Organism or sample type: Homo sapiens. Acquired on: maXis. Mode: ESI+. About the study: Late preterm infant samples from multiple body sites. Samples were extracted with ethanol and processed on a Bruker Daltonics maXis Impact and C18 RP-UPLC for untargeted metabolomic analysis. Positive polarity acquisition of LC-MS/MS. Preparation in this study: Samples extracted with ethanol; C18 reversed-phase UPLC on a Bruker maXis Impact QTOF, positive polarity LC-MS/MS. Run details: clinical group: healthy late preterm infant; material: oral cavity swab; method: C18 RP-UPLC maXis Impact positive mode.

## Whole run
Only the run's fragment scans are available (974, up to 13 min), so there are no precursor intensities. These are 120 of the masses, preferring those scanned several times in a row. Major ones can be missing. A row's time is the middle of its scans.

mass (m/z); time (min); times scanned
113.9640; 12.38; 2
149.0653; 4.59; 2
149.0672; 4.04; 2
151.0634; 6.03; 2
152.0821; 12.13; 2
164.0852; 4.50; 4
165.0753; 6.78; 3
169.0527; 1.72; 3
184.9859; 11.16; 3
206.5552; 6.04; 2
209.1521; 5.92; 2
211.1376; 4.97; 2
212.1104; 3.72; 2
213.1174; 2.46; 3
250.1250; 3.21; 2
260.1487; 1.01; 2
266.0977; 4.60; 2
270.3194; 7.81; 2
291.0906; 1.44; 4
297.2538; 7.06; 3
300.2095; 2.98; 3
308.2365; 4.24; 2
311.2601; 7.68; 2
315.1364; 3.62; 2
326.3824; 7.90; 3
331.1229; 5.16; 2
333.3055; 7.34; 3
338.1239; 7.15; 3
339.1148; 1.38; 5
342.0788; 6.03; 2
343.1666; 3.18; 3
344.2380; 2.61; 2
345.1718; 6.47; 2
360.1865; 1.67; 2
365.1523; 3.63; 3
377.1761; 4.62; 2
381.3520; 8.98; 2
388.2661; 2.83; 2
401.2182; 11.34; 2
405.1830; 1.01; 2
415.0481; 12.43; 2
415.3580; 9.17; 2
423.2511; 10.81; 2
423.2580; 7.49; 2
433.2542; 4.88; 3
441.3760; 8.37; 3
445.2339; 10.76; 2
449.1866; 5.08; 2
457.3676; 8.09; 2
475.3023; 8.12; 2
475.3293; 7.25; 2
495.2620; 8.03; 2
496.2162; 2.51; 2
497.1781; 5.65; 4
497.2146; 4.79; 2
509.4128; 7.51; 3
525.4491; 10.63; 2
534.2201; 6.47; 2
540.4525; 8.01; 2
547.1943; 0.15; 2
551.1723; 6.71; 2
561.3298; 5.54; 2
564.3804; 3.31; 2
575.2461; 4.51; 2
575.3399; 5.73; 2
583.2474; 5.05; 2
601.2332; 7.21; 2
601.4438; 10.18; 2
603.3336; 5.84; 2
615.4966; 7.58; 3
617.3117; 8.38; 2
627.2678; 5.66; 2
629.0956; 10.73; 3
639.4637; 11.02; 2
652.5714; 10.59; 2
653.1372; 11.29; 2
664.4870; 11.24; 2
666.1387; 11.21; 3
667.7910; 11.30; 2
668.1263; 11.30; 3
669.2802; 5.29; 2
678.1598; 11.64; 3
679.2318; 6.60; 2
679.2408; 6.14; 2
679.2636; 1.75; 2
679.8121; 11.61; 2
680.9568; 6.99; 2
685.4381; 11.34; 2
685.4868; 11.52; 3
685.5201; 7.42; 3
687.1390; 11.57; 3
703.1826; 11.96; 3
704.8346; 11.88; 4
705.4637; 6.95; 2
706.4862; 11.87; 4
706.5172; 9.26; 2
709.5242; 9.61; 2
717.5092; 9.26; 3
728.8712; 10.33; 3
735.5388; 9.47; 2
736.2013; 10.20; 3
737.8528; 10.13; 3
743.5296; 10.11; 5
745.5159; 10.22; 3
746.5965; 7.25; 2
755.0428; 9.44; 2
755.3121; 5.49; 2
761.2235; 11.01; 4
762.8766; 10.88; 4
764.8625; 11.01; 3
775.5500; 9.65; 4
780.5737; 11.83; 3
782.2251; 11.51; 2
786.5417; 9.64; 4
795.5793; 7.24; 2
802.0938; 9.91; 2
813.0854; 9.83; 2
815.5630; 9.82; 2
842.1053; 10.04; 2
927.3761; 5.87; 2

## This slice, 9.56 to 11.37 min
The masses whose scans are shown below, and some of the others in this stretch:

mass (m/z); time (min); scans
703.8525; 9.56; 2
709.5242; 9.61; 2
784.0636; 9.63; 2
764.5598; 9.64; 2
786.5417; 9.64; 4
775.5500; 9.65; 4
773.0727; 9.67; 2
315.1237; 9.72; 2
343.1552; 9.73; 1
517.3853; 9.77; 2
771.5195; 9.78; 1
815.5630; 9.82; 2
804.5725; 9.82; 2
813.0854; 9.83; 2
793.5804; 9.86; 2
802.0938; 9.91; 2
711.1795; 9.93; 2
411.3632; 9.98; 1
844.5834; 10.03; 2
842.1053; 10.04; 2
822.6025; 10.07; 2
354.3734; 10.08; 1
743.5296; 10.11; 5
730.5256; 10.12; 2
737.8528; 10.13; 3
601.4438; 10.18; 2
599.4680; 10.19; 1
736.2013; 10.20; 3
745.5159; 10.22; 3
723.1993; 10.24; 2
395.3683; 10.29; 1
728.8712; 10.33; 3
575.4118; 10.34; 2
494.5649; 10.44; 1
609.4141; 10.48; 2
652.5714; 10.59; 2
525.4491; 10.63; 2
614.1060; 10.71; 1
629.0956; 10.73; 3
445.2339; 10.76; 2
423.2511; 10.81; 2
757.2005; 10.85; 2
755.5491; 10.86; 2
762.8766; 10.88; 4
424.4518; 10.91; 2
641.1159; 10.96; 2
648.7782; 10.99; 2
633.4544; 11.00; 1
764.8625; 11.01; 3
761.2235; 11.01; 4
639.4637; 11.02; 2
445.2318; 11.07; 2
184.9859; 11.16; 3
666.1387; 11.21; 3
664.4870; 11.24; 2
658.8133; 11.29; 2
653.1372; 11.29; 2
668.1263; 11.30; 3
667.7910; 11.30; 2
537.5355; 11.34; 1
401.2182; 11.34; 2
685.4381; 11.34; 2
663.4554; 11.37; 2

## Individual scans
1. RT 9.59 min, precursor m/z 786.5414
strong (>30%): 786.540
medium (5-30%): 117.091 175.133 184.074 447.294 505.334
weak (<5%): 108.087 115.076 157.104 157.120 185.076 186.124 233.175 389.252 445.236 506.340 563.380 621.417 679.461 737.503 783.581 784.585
Tentative composition C44H78NNaO7P+. Another ion of the same compound would help confirm this. Confidence 0.75.
Peak formulas, by exact mass:
- 115.076: C6H11O2+
- 117.091: C6H13O2+
- 175.133: C9H19O3+
- 186.124: C11H17NNa+
- 233.175: C12H25O4+
- 786.540: precursor

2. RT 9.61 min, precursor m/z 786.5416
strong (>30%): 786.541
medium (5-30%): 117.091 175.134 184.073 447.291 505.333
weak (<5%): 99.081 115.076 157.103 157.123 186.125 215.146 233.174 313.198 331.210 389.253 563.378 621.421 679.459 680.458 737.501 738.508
Tentative composition C44H78NNaO7P+. Another ion of the same compound would help confirm this. Confidence 0.80.
Peak formulas, by exact mass:
- 99.081: C6H11O+
- 115.076: C6H11O2+
- 117.091: C6H13O2+
- 157.103: C12H13+
- 157.123: C9H17O2+
- 175.134: C9H19O3+
- 186.125: C11H17NNa+
- 215.146: C15H19O+
- 233.174: C12H25O4+
- 786.541: precursor

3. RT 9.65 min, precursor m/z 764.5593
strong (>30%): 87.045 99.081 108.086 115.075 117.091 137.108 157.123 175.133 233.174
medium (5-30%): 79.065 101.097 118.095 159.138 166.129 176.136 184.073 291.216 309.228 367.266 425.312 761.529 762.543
Likely the lipid PC O-36:6 (C44H78NO7P, [M+H]+). This scan alone may not settle the call. Confidence 0.72.
Peak formulas, by exact mass:
- 87.045: C4H7O2+
- 99.081: C6H11O+
- 101.097: C6H13O+
- 115.075: C6H11O2+
- 117.091: C6H13O2+
- 157.123: C9H17O2+
- 159.138: C9H19O2+
- 175.133: C9H19O3+
- 184.073: C5H15NO4P+
- 233.174: C12H25O4+

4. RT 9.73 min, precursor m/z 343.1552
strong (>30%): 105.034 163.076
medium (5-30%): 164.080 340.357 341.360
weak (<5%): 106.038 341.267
[M+H]+ of C20H22O5; best candidate, uncertain: Di(propylene glycol) dibenzoate, CC(COCC(C)OC(=O)c1ccccc1)OC(=O)c1ccccc1. Confidence 0.60.
Possible structures for C20H22O5 [M+H]+ (probability):
- Di(propylene glycol) dibenzoate, CC(COCC(C)OC(=O)c1ccccc1)OC(=O)c1ccccc1 0.60
- 2-(2-benzoyloxypropoxy)propyl benzoate, CC(COC(=O)c1ccccc1)OCC(C)OC(=O)c1ccccc1 0.11
- 3-(3-benzoyloxypropoxy)propyl benzoate, O=C(OCCCOCCCOC(=O)c1ccccc1)c1ccccc1 0.10
- 2-(1-benzoyloxypropan-2-yloxy)propyl benzoate, CC(COC(=O)c1ccccc1)OC(C)COC(=O)c1ccccc1 0.09
- something else 0.10
Peak formulas, by exact mass:
- 105.034: C7H5O+
- 163.076: C10H11O2+

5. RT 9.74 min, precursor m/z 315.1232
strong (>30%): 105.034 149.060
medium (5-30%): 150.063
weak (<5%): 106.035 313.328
[M+H]+ of C18H18O5; probably Diethylene glycol dibenzoate, O=C(OCCOCCOC(=O)c1ccccc1)c1ccccc1 or a near isomer. Confidence 0.89.
Possible structures for C18H18O5 [M+H]+ (probability):
- Diethylene glycol dibenzoate, O=C(OCCOCCOC(=O)c1ccccc1)c1ccccc1 0.42
- something else 0.58
Peak formulas, by exact mass:
- 105.034: C7H5O+
- 149.060: C9H9O2+

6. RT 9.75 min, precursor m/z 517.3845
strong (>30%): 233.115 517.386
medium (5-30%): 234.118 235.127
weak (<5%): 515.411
Ion C30H54NaO5+, likely [M+Na]+ of C30H54O5; structure open. Confidence 0.88.
Peak formulas, by exact mass:
- 233.115: C12H18NaO3+
- 517.386: precursor

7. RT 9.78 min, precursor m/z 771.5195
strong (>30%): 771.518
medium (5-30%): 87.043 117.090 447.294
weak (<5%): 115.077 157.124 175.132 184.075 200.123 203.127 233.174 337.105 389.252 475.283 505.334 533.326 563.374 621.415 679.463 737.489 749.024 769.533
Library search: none. Formula: undetermined. Low-mass fragments fit 87.043 C4H7O2+.

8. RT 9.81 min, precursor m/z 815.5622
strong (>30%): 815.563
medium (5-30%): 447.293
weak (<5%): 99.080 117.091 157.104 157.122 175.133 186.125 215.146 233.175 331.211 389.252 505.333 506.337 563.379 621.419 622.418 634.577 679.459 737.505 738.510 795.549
Tentative composition C46H81NaO8P+. Another ion of the same compound would help confirm this. Confidence 0.59.
Peak formulas, by exact mass:
- 99.080: C6H11O+
- 117.091: C6H13O2+
- 157.122: C9H17O2+
- 175.133: C9H19O3+
- 233.175: C12H25O4+
- 737.505: C40H75NaO8P+ (C6H6 lost)
- 815.563: precursor

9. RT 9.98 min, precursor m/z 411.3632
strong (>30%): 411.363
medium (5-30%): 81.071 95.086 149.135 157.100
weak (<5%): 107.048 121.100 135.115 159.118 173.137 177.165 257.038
Tentative composition C29H47O+. This scan alone may not settle the call. Confidence 0.87.
Peak formulas, by exact mass:
- 81.071: C6H9+
- 95.086: C7H11+
- 107.048: C7H7O+
- 121.100: C9H13+
- 159.118: C12H15+
- 177.165: C13H21+
- 411.363: precursor

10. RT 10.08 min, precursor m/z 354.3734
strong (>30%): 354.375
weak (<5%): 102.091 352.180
Ion C23H48NO+, likely [M+H]+ of C23H47NO; structure open. Confidence 0.90. Class: Fatty Acyls. This scan alone may not settle the call.
Possible structures for C23H47NO [M+H]+ (probability):
- tricosanamide, CCCCCCCCCCCCCCCCCCCCCCC(N)=O 0.07
- N,N-dimethylhenicosanamide, CCCCCCCCCCCCCCCCCCCCC(=O)N(C)C 0.03
- something else 0.90
Peak formulas, by exact mass:
- 102.091: C5H12NO+
- 354.375: precursor

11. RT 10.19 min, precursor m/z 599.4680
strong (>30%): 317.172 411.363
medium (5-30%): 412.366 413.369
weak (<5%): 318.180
Ion C38H63O5+, likely [M+H]+ of C38H62O5; structure open. Confidence 0.74.
Possible structures for C38H62O5 [M+H]+ (probability):
- CCC(CCC(C)C1CCC2C3C(=O)C=C4CC(OC(=O)CCCCCCCC(=O)O)CCC4(C)C3CCC12C)C(C)C (in silico) 0.15
- something else 0.85
Peak formulas, by exact mass:
- 317.172: C19H25O4+
- 411.363: C29H47O+

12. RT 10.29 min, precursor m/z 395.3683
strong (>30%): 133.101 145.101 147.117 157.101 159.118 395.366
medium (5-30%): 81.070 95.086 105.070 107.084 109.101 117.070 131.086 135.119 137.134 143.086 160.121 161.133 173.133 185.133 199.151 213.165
Ion C29H47+, likely [M+H-2H2O]+ of C29H50O2; structure open. Confidence 0.90.
Peak formulas, by exact mass:
- 81.070: C6H9+
- 95.086: C7H11+
- 105.070: C8H9+
- 107.084: C8H11+
- 109.101: C8H13+
- 117.070: C9H9+
- 131.086: C10H11+
- 133.101: C10H13+
- 137.134: C10H17+
- 143.086: C11H11+
- 145.101: C11H13+
- 147.117: C11H15+
- 157.101: C12H13+
- 159.118: C12H15+
- 161.133: C12H17+
- 173.133: C13H17+
- 185.133: C14H17+
- 199.151: C15H19+
- 213.165: C16H21+
- 395.366: precursor

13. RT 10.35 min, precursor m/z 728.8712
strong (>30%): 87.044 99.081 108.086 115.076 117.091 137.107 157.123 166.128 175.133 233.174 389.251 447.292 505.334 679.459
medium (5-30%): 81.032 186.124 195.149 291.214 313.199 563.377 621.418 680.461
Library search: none. Formula: undetermined. Low-mass fragments fit 87.044 C4H7O2+.

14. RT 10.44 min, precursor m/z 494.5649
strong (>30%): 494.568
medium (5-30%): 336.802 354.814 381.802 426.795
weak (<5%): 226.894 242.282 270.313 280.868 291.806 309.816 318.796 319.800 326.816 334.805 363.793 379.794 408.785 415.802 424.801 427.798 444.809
Likely inorganic or metal-containing ion. Confidence 0.80.

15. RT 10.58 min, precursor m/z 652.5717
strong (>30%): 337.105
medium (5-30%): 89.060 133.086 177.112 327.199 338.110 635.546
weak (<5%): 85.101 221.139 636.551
Ion C36H78NO8+, likely [M+NH4]+ of C36H74O8; structure open.

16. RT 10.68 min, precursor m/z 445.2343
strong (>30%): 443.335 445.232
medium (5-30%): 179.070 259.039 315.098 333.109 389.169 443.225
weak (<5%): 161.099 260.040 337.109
Tentative composition C20H39NaO7P+.

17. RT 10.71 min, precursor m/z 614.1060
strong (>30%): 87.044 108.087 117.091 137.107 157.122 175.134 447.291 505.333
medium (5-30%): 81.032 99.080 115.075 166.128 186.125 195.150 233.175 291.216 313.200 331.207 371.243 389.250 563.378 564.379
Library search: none. Formula: undetermined. Low-mass fragments fit 87.044 C4H7O2+.

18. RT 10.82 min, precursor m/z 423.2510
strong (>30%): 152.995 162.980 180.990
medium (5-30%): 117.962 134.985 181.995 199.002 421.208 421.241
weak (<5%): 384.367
[M+H]+ of C20H39O7P; best candidate, uncertain: dibutyl 2-dibutoxyphosphorylbutanedioate, CCCCOC(=O)CC(C(=O)OCCCC)P(=O)(OCCCC)OCCCC. This scan alone may not settle the call. Confidence 0.58.
Possible structures for C20H39O7P [M+H]+ (probability):
- dibutyl 2-dibutoxyphosphorylbutanedioate, CCCCOC(=O)CC(C(=O)OCCCC)P(=O)(OCCCC)OCCCC 0.58
- something else 0.42
Peak formulas, by exact mass:
- 134.985: C3H4O4P+
- 152.995: C3H6O5P+
- 162.980: C4H4O5P+
- 180.990: C4H6O6P+

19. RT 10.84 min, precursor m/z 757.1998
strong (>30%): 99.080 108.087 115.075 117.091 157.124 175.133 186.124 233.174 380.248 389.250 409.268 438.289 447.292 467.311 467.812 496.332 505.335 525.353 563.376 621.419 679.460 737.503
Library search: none. Formula: undetermined. Low-mass fragments fit 157.124 C9H17O2+.

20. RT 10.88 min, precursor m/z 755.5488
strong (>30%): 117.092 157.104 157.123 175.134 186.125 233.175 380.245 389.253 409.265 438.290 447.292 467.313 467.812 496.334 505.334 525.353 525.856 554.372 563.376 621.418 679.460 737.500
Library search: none. Formula: undetermined.

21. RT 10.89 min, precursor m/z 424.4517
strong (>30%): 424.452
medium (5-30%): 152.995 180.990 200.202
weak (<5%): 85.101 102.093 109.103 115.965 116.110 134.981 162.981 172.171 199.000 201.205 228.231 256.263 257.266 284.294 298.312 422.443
Ion formula C28H58NO+; adduct and structure open. This scan alone may not settle the call.

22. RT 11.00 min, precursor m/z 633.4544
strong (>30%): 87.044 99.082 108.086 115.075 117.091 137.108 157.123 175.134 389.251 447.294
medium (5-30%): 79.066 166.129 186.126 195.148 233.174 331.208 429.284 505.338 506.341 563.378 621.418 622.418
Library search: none. Formula: undetermined. Low-mass fragments fit 87.044 C4H7O2+.

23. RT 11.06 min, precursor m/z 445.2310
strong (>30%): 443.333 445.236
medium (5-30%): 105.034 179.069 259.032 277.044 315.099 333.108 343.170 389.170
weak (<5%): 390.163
Tentative composition C20H39NaO7P+.

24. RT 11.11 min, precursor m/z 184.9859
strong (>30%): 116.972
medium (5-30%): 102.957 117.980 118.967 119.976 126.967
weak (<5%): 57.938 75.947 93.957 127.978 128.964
Likely inorganic or metal-containing ion. Confidence 0.80.

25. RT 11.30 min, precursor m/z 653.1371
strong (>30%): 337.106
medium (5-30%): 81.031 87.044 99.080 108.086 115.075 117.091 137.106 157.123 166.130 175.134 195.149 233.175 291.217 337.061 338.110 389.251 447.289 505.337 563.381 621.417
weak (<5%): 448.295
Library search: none. Formula: undetermined. Low-mass fragments fit 87.044 C4H7O2+.

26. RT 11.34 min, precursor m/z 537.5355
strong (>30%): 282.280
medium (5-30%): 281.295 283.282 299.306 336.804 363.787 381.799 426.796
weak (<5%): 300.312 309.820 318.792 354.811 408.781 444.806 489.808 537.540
Tentatively N-[2-(hexadecanoylamino)ethyl]hexadecanamide, CCCCCCCCCCCCCCCC(=O)NCCNC(=O)CCCCCCCCCCCCCCC or a related isomer (C34H68N2O2, [M+H]+). Confidence 0.66.
Peak formulas, by exact mass:
- 281.295: C18H37N2+
- 282.280: C18H36NO+
- 299.306: C18H39N2O+
- 537.540: precursor

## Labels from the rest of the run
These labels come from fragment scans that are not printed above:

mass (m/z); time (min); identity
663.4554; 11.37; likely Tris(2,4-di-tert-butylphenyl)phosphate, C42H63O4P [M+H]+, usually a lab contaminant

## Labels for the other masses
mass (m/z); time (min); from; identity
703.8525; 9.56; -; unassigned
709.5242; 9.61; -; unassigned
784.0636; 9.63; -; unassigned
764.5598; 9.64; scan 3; likely PC O-36:6, C44H78NO7P [M+H]+
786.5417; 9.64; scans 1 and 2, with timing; probably [M+Na]+ of the molecule that gives 764.5598 (likely PC O-36:6)
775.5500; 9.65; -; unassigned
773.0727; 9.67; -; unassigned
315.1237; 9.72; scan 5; likely Diethylene glycol dibenzoate or an isomer, C18H18O5 [M+H]+, usually a lab contaminant
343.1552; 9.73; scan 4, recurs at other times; tentatively Di(propylene glycol) dibenzoate, C20H22O5 [M+H]+, usually a lab contaminant (perhaps background, or a peak's tail)
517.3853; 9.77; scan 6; probably C30H54O5 [M+Na]+
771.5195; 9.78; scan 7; unassigned
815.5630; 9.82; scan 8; tentatively C46H81NaO8P+
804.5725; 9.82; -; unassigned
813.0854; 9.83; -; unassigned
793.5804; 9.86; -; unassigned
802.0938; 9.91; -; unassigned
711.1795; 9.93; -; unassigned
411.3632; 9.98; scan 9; tentatively C29H47O+
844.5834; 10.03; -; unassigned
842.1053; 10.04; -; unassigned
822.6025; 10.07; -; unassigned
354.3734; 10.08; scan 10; probably C23H47NO [M+H]+
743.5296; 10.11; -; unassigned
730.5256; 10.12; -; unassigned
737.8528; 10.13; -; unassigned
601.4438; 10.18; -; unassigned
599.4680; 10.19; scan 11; probably C38H62O5 [M+H]+
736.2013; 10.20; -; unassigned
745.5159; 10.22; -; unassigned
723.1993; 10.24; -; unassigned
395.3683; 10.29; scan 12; probably C29H50O2 [M+H-2H2O]+
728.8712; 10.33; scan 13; unassigned
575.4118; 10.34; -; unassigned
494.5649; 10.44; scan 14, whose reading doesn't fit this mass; unassigned
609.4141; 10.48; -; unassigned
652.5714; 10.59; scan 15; probably C36H74O8 [M+NH4]+
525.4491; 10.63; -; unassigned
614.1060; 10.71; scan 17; unassigned
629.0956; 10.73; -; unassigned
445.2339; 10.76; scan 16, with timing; probably [M+Na]+ of the molecule that gives 423.2511 (tentatively dibutyl 2-dibutoxyphosphorylbutanedioate), usually a lab contaminant
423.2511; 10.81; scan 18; tentatively dibutyl 2-dibutoxyphosphorylbutanedioate, C20H39O7P [M+H]+, usually a lab contaminant
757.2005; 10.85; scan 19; unassigned
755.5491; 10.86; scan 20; unassigned
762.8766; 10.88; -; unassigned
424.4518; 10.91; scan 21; probably C28H58NO+
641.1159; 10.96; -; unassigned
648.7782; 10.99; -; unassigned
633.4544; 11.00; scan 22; unassigned
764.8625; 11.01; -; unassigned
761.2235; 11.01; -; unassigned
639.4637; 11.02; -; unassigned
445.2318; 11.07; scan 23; tentatively C20H39NaO7P+
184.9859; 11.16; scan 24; probably an inorganic or metal-containing ion
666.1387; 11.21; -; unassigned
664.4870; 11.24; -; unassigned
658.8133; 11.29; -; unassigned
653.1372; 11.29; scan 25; unassigned
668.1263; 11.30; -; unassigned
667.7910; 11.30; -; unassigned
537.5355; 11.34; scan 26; tentatively N-[2-(hexadecanoylamino)ethyl]hexadecanamide or an isomer, C34H68N2O2 [M+H]+, usually a lab contaminant
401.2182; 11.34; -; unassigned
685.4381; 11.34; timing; probably [M+Na]+ of the molecule that gives 663.4554 (likely Tris(2,4-di-tert-butylphenyl)phosphate), usually a lab contaminant

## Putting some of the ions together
- At 9.64 min, 2 masses probably come from one molecule, likely PC O-36:6 (C44H78NO7P): 764.5598 [M+H]+ and 786.5417 [M+Na]+.
- At 10.81 min, 2 masses probably come from one molecule, tentatively dibutyl 2-dibutoxyphosphorylbutanedioate (C20H39O7P), usually a lab contaminant: 423.2511 [M+H]+ and 445.2339 [M+Na]+.
- At 11.37 min, 2 masses probably come from one molecule, likely Tris(2,4-di-tert-butylphenyl)phosphate (C42H63O4P), usually a lab contaminant: 663.4554 [M+H]+ and 685.4381 [M+Na]+.